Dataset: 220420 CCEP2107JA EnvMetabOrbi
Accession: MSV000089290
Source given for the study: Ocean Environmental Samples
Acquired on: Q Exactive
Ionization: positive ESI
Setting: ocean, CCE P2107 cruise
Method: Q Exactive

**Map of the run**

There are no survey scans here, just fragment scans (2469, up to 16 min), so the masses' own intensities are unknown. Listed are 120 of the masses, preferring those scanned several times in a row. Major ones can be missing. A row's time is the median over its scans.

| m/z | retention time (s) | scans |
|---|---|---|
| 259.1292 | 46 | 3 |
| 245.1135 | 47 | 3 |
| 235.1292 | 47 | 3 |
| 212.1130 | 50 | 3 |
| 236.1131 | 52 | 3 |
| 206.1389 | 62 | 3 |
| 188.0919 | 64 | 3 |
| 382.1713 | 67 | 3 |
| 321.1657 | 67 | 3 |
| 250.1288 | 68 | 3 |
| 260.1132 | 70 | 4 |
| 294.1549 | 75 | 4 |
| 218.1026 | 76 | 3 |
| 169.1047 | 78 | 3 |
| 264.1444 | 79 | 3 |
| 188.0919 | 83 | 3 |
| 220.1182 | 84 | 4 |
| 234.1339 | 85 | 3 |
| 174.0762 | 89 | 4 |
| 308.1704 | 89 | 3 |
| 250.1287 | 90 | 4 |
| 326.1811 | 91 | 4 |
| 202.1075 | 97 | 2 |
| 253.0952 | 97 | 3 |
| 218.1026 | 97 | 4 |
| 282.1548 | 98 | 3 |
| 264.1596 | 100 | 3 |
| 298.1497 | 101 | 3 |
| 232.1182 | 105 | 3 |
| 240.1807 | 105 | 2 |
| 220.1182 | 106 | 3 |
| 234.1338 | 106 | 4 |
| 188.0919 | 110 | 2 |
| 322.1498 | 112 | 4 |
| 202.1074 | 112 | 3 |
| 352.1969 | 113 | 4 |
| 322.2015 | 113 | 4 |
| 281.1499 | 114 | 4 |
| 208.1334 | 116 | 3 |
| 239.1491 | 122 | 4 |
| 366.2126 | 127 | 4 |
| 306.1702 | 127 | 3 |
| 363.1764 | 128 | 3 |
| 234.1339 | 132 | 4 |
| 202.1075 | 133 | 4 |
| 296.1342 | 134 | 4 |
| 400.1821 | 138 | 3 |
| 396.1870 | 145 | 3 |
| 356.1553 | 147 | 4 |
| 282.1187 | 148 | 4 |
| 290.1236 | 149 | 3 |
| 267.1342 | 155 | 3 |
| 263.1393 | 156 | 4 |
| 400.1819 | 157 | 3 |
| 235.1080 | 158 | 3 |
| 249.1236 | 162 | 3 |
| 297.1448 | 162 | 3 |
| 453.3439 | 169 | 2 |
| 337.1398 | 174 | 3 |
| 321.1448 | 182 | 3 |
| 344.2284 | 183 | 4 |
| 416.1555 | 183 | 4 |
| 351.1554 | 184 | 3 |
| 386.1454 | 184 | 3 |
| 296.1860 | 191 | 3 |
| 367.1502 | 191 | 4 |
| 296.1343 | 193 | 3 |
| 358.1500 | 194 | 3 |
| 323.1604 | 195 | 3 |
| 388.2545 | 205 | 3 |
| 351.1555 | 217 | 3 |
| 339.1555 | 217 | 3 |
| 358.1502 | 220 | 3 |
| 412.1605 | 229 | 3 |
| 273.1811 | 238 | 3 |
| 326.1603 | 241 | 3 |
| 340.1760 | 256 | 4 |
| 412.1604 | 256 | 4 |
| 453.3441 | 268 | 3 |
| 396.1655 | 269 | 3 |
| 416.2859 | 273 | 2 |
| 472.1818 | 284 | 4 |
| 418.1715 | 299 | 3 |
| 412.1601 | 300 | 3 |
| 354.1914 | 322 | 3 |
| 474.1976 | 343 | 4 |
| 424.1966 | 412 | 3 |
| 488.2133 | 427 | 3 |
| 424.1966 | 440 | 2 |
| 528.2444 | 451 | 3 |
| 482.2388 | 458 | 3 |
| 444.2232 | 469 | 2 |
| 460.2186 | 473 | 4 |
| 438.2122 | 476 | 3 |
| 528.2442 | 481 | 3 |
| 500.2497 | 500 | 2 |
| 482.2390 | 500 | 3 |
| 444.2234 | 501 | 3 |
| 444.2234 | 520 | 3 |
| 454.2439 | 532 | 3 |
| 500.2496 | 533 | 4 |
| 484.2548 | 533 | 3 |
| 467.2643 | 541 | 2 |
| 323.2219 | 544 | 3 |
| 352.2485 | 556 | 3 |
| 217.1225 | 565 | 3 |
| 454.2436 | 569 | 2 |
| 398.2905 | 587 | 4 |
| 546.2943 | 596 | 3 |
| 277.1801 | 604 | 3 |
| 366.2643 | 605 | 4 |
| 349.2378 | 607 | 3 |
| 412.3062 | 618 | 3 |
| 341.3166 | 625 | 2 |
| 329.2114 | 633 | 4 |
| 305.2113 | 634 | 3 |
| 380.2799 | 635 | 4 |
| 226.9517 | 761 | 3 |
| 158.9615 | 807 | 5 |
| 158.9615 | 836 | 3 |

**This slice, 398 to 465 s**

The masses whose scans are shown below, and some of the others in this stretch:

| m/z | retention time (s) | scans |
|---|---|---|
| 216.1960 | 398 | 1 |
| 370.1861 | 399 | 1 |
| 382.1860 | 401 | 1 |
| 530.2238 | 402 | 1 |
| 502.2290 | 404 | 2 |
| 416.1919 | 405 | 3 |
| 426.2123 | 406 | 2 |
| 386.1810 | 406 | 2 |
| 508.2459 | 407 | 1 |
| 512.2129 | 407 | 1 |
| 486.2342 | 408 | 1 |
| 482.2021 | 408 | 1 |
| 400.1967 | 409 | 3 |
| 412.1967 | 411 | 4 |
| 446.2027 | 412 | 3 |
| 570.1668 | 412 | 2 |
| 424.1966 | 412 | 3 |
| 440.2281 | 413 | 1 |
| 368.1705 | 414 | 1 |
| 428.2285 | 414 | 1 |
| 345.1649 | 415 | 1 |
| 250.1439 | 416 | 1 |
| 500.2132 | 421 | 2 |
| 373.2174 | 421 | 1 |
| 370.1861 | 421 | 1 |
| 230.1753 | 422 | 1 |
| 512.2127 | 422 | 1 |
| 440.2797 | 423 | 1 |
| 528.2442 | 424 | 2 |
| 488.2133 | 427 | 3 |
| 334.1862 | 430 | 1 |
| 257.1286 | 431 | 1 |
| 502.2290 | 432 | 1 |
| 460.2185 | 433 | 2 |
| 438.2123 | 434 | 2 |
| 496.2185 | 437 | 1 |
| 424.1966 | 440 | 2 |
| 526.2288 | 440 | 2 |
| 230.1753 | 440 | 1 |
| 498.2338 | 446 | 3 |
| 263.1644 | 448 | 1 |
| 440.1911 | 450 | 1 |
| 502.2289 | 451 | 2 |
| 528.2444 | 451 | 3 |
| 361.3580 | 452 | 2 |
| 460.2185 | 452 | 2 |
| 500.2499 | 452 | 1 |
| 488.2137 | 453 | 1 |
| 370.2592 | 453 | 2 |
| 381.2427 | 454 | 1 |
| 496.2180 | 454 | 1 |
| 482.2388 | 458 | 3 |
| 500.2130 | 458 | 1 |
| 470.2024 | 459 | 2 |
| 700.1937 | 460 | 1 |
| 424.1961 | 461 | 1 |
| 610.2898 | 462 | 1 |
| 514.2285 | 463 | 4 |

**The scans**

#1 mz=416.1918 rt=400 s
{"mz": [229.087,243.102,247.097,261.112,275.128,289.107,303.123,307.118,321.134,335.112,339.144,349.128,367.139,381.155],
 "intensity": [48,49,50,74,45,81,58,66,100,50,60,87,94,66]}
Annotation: Ion C19H30NO9+, likely [M+NH4]+ of C19H26O9; structure open. Confidence 0.97.
Peak formulas, by exact mass: 381.155: C19H25O8+ | 367.139: C18H23O8+ | 349.128: C18H21O7+ | 339.144: C17H23O7+ | 335.112: C17H19O7+ | 321.134: C17H21O6+ | 307.118: C16H19O6+ | 303.123: C17H19O5+ | 289.107: C16H17O5+ | 275.128: C16H19O4+

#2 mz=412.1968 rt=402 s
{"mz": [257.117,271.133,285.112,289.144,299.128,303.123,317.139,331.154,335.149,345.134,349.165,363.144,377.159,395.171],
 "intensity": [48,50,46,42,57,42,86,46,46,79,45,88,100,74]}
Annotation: Ion C20H30NO8+, likely [M+NH4]+ of C20H26O8; structure open. Confidence 0.99.
Peak formulas, by exact mass: 395.171: C20H27O8+ | 377.159: C20H25O7+ | 363.144: C19H23O7+ | 349.165: C19H25O6+ | 345.134: C19H21O6+ | 335.149: C18H23O6+ | 331.154: C19H23O5+ | 317.139: C18H21O5+ | 303.123: C17H19O5+ | 299.128: C18H19O4+ | 289.144: C17H21O4+ | 285.112: C17H17O4+ | 271.133: C17H19O3+

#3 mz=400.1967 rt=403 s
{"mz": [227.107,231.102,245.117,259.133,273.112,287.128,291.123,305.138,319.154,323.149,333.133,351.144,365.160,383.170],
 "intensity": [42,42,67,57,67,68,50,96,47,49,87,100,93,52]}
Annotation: Ion C19H30NO8+, likely [M+NH4]+ of C19H26O8; structure open. Confidence 0.97.
Peak formulas, by exact mass: 383.170: C19H27O8+ | 365.160: C19H25O7+ | 351.144: C18H23O7+ | 333.133: C18H21O6+ | 323.149: C17H23O6+ | 319.154: C18H23O5+ | 305.138: C17H21O5+ | 291.123: C16H19O5+ | 287.128: C17H19O4+ | 273.112: C16H17O4+ | 259.133: C16H19O3+

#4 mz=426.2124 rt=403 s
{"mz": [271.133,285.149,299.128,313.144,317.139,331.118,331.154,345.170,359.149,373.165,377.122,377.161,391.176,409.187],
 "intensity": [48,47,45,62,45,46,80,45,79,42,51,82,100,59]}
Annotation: Ion C21H32NO8+, likely [M+NH4]+ of C21H28O8; structure open. Confidence 0.97.
Peak formulas, by exact mass: 409.187: C21H29O8+ | 391.176: C21H27O7+ | 377.161: C20H25O7+ | 373.165: C21H25O6+ | 359.149: C20H23O6+ | 345.170: C20H25O5+ | 331.154: C19H23O5+ | 331.118: C18H19O6+ | 317.139: C18H21O5+ | 313.144: C19H21O4+ | 299.128: C18H19O4+ | 285.149: C18H21O3+

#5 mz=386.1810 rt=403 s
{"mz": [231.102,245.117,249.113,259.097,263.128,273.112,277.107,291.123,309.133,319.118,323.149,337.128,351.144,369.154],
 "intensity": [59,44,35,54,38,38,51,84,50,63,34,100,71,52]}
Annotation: Ion C18H28NO8+, likely [M+NH4]+ of C18H24O8; structure open. Confidence 0.97.
Peak formulas, by exact mass: 369.154: C18H25O8+ | 351.144: C18H23O7+ | 337.128: C17H21O7+ | 323.149: C17H23O6+ | 319.118: C17H19O6+ | 309.133: C16H21O6+ | 291.123: C16H19O5+ | 277.107: C15H17O5+ | 273.112: C16H17O4+ | 263.128: C15H19O4+ | 259.097: C15H15O4+ | 249.113: C14H17O4+ | 245.117: C15H17O3+

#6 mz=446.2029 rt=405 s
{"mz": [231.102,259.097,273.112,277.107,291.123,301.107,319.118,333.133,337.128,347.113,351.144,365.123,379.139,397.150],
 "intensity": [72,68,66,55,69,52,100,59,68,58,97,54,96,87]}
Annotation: Ion C20H32NO10+, likely [M+NH4]+ of C20H28O10; structure open. Confidence 0.97.
Peak formulas, by exact mass: 397.150: C19H25O9+ | 379.139: C19H23O8+ | 365.123: C18H21O8+ | 351.144: C18H23O7+ | 347.113: C18H19O7+ | 337.128: C17H21O7+ | 333.133: C18H21O6+ | 319.118: C17H19O6+ | 301.107: C17H17O5+ | 231.102: C14H15O3+

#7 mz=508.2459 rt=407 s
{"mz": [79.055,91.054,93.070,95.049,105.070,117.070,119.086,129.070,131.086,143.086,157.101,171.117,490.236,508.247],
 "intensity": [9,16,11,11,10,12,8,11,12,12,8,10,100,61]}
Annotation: Mass differences fit H2O to 490.236. Tentative formulas, best first: C26H39NO7P+ 0.76; C31H35NNaO4+ 0.11. Top candidate: [M+H]+ of C26H38NO7P. If C26H39NO7P+: fragment formulas: 490.236 C26H37NO6P+, 171.117 C13H15+, 157.101 C12H13+, 143.086 C11H11+, 131.086 C10H11+, 129.070 C10H9+, 119.086 C9H11+, 117.070 C9H9+, 105.070 C8H9+, 95.049 C6H7O+, 93.070 C7H9+, 91.054 C7H7+, 79.055 C6H7+.

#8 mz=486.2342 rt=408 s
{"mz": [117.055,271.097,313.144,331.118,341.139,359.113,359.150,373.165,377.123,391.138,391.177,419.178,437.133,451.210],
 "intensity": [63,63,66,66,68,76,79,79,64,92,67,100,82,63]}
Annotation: Composition C23H36NO10+; not identified further. Some main peaks are unassigned, so the spectrum may be mixed.

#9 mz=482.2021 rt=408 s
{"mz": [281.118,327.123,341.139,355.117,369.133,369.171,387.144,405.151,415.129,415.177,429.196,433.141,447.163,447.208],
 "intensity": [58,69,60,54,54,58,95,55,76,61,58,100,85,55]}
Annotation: Ion C23H32NO10+, likely [M+NH4]+ of C23H28O10; structure open. Confidence 0.96.
Peak formulas, by exact mass: 387.144: C21H23O7+ | 369.171: C22H25O5+ | 369.133: C21H21O6+ | 355.117: C20H19O6+ | 341.139: C20H21O5+

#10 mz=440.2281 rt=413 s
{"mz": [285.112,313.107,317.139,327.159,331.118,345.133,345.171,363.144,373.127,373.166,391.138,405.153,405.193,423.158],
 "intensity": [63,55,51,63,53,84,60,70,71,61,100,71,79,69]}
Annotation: Ion C22H34NO8+, likely [M+NH4]+ of C22H30O8; structure open.

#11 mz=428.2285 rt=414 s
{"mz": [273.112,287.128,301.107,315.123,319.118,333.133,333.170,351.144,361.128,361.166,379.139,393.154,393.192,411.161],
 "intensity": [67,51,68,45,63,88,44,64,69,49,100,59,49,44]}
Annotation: Ion C21H34NO8+, likely [M+NH4]+ of C21H30O8; structure open. Some main peaks are unassigned, so the spectrum may be mixed.

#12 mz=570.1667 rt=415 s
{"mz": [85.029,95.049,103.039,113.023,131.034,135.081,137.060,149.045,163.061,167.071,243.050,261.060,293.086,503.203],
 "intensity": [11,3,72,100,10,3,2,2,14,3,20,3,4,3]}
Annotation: Ion C21H32NO17+, likely [M+NH4]+ of C21H28O17; structure open. Confidence 0.89. Likely class: Carboxylic acids and derivatives.
Peak formulas, by exact mass: 243.050: C10H11O7+ | 163.061: C6H11O5+ | 131.034: C5H7O4+ | 113.023: C5H5O3+ | 103.039: C4H7O3+ | 85.029: C4H5O2+

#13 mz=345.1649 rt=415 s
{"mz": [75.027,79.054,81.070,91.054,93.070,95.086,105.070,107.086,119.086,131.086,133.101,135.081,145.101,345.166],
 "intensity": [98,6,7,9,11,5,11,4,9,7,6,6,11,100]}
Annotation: Fragments with one fitting formula: 145.101 C11H13+, 135.081 C9H11O+, 133.101 C10H13+, 131.086 C10H11+, 119.086 C9H11+, 105.070 C8H9+, 95.086 C7H11+, 93.070 C7H9+, 91.054 C7H7+, 81.070 C6H9+, 79.054 C6H7+. Tentative formulas, best first: C17H30O3PS+ 0.20.

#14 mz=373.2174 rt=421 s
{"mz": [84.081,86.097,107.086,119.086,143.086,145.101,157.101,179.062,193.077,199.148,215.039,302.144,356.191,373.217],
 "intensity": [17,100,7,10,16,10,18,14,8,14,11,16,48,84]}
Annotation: Mass differences fit NH3 to 356.191. Fragments with one fitting formula: 157.101 C12H13+, 145.101 C11H13+, 143.086 C11H11+, 119.086 C9H11+, 107.086 C8H11+, 86.097 C5H12N+, 84.081 C5H10N+. Possible markers: 86.097 (leucine or isoleucine immonium), 84.081 (lysine or pipecolate immonium).

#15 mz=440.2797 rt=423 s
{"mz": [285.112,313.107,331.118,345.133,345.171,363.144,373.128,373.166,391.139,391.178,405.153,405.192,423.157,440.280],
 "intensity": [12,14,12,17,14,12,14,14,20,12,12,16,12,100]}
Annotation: Ion formula probably C27H38NO4+. This scan alone may not settle the call. Some main peaks are unassigned, so the spectrum may be mixed.

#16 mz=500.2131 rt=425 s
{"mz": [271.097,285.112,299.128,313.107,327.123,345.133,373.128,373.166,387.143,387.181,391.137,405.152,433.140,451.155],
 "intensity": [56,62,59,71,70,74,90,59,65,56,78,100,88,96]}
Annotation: Composition C23H34NO11+; not identified further.

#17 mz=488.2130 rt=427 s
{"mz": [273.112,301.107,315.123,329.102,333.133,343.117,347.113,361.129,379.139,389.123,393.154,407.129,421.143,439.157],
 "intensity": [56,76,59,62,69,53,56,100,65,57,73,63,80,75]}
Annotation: Ion formula probably C22H34NO11+. Confidence 0.78.
Peak formulas, by exact mass: 393.154: C20H25O8+ | 389.123: C20H21O8+ | 379.139: C19H23O8+ | 361.129: C19H21O7+ | 343.117: C19H19O6+

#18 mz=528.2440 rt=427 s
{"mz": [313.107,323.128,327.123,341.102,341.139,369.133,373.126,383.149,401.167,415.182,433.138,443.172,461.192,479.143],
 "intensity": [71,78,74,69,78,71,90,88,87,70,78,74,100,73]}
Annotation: Ion formula probably C25H38NO11+. Some main peaks are unassigned, so the spectrum may be mixed.

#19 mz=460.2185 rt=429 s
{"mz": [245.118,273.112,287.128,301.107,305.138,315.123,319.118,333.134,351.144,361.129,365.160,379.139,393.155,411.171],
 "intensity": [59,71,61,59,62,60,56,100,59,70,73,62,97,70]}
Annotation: Ion C21H34NO10+, likely [M+NH4]+ of C21H30O10; structure open. Confidence 0.90.
Peak formulas, by exact mass: 393.155: C20H25O8+ | 379.139: C19H23O8+ | 365.160: C19H25O7+ | 361.129: C19H21O7+ | 351.144: C18H23O7+ | 333.134: C18H21O6+ | 315.123: C18H19O5+ | 245.118: C15H17O3+

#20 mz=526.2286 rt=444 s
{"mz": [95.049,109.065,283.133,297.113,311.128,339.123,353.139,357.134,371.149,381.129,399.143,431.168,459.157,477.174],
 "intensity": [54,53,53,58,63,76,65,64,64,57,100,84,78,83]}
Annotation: Ion formula probably C25H36NO11+. This scan alone may not settle the call.

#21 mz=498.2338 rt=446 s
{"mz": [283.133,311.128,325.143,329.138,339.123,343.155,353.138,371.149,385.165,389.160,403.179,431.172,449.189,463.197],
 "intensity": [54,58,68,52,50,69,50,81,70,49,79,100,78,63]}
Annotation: Ion C24H36NO10+, likely [M+NH4]+ of C24H32O10; structure open.

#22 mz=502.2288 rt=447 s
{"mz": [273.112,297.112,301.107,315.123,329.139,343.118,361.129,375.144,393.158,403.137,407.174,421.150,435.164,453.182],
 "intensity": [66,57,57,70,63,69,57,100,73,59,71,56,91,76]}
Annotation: Reads as calcium adduct ion (CaC18H39N4O8Na+). Confidence 0.50.

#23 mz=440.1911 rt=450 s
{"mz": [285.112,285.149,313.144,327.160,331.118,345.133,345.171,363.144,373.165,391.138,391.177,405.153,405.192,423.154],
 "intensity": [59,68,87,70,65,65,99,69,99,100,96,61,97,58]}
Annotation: Ion C21H30NO9+, likely [M+NH4]+ of C21H26O9; structure open. Confidence 0.98.
Peak formulas, by exact mass: 363.144: C19H23O7+ | 345.171: C20H25O5+ | 345.133: C19H21O6+ | 331.118: C18H19O6+ | 327.160: C20H23O4+ | 313.144: C19H21O4+ | 285.149: C18H21O3+

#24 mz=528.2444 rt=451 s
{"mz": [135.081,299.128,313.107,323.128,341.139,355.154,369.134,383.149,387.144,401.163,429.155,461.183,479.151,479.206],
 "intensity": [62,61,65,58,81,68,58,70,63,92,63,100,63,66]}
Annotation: Ion formula probably C25H38NO11+.

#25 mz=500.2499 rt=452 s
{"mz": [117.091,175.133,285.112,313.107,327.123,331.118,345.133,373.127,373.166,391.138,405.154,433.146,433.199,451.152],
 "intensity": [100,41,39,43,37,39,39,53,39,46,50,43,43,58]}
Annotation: Ion formula probably C24H38NO10+. This scan alone may not settle the call. Some main peaks are unassigned, so the spectrum may be mixed.

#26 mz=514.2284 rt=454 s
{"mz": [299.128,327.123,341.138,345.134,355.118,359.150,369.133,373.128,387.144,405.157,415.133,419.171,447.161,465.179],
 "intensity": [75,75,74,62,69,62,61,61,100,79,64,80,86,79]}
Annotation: Ion formula probably C24H36NO11+.

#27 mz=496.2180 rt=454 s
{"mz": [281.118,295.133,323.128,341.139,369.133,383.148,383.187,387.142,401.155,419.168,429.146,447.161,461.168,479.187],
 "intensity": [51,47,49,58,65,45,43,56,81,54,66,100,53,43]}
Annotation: Ion C24H34NO10+, likely [M+NH4]+ of C24H30O10; structure open.

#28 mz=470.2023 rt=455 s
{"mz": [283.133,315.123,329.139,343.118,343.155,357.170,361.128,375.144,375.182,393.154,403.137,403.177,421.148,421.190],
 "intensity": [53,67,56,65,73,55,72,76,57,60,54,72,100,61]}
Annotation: Ion C22H32NO10+, likely [M+NH4]+ of C22H28O10; structure open. Confidence 0.96.
Peak formulas, by exact mass: 393.154: C20H25O8+ | 375.144: C20H23O7+ | 361.128: C19H21O7+ | 357.170: C21H25O5+ | 343.155: C20H23O5+ | 343.118: C19H19O6+ | 329.139: C19H21O5+

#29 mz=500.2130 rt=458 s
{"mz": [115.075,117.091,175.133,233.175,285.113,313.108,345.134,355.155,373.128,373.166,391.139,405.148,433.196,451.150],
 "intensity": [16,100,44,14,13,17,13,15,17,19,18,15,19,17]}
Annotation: Ion formula probably C23H34NO11+. This spectrum alone may not be enough to confirm it. Confidence 0.72.
Peak formulas, by exact mass: 391.139: C20H23O8+ | 373.128: C20H21O7+ | 355.155: C21H23O5+ | 233.175: C12H25O4+ | 175.133: C9H19O3+ | 117.091: C6H13O2+ | 115.075: C6H11O2+

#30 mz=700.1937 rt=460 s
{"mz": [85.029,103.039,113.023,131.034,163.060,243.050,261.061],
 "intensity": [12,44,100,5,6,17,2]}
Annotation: Ion C26H38NO21+, likely [M+NH4]+ of C26H34O21; structure open. Confidence 0.89. Likely class: Carboxylic acids and derivatives.
Peak formulas, by exact mass: 243.050: C10H11O7+ | 163.060: C6H11O5+ | 131.034: C5H7O4+ | 113.023: C5H5O3+ | 103.039: C4H7O3+ | 85.029: C4H5O2+

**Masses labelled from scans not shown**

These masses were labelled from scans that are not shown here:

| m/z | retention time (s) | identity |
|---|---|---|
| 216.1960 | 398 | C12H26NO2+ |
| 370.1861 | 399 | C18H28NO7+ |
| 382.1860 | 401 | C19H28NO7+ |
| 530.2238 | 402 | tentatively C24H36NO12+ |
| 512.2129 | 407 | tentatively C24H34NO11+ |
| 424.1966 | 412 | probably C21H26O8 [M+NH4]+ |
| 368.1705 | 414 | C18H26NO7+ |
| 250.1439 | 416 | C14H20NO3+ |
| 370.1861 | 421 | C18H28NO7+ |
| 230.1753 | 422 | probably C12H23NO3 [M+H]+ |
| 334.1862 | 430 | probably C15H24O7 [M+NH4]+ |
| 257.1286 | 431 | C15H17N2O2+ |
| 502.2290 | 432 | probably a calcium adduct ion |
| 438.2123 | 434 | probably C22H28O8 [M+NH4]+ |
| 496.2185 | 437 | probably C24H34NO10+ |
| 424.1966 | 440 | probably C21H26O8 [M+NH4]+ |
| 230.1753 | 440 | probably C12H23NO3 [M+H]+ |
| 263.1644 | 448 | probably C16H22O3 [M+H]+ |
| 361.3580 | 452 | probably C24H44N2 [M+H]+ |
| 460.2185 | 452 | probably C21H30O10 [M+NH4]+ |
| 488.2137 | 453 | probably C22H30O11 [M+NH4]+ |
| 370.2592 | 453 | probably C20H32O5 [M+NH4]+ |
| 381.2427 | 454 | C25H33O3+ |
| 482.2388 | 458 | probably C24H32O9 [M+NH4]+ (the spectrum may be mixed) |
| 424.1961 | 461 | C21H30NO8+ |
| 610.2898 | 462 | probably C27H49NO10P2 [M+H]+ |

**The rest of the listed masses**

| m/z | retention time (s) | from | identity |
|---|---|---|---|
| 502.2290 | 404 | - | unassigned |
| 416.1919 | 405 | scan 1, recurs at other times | probably C19H26O9 [M+NH4]+ (perhaps background, or a peak's tail) |
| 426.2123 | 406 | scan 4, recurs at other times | probably C21H28O8 [M+NH4]+ (perhaps background, or a peak's tail) |
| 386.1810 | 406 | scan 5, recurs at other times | probably C18H24O8 [M+NH4]+ (perhaps background, or a peak's tail) |
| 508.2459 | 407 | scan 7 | unassigned |
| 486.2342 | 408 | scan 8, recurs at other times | probably C23H36NO10+ (the spectrum may be mixed) (perhaps background, or a peak's tail) |
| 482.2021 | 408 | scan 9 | probably C23H28O10 [M+NH4]+ |
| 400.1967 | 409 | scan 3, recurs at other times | probably C19H26O8 [M+NH4]+ (perhaps background, or a peak's tail) |
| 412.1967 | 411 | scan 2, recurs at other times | probably C20H26O8 [M+NH4]+ (perhaps background, or a peak's tail) |
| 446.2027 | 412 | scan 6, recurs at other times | probably C20H28O10 [M+NH4]+ (perhaps background, or a peak's tail) |
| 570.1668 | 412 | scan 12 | probably C21H28O17 [M+NH4]+ |
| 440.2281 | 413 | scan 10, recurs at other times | probably C22H30O8 [M+NH4]+ (perhaps background, or a peak's tail) |
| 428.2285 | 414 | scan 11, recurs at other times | probably C21H30O8 [M+NH4]+ (the spectrum may be mixed) (perhaps background, or a peak's tail) |
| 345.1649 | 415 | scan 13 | unassigned |
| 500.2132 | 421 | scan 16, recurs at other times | probably C23H34NO11+ (perhaps background, or a peak's tail) |
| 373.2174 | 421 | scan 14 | unassigned |
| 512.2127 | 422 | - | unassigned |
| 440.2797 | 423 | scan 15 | tentatively C27H38NO4+ (the spectrum may be mixed) |
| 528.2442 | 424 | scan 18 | tentatively C25H38NO11+ (the spectrum may be mixed) |
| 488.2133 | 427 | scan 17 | tentatively C22H34NO11+ |
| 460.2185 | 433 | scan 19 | probably C21H30O10 [M+NH4]+ |
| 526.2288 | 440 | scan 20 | tentatively C25H36NO11+ |
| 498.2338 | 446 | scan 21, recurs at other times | probably C24H32O10 [M+NH4]+ (perhaps background, or a peak's tail) |
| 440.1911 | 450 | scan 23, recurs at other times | probably C21H26O9 [M+NH4]+ (perhaps background, or a peak's tail) |
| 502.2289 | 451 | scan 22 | probably a calcium adduct ion |
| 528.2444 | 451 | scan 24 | tentatively C25H38NO11+ |
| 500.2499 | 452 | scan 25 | tentatively C24H38NO10+ (the spectrum may be mixed) |
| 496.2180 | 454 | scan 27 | probably C24H30O10 [M+NH4]+ |
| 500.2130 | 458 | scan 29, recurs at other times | tentatively C23H34NO11+ (perhaps background, or a peak's tail) |
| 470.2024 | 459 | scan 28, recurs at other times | probably C22H28O10 [M+NH4]+ (perhaps background, or a peak's tail) |
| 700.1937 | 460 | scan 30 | probably C26H34O21 [M+NH4]+ |
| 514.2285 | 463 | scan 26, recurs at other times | tentatively C24H36NO11+ (perhaps background, or a peak's tail) |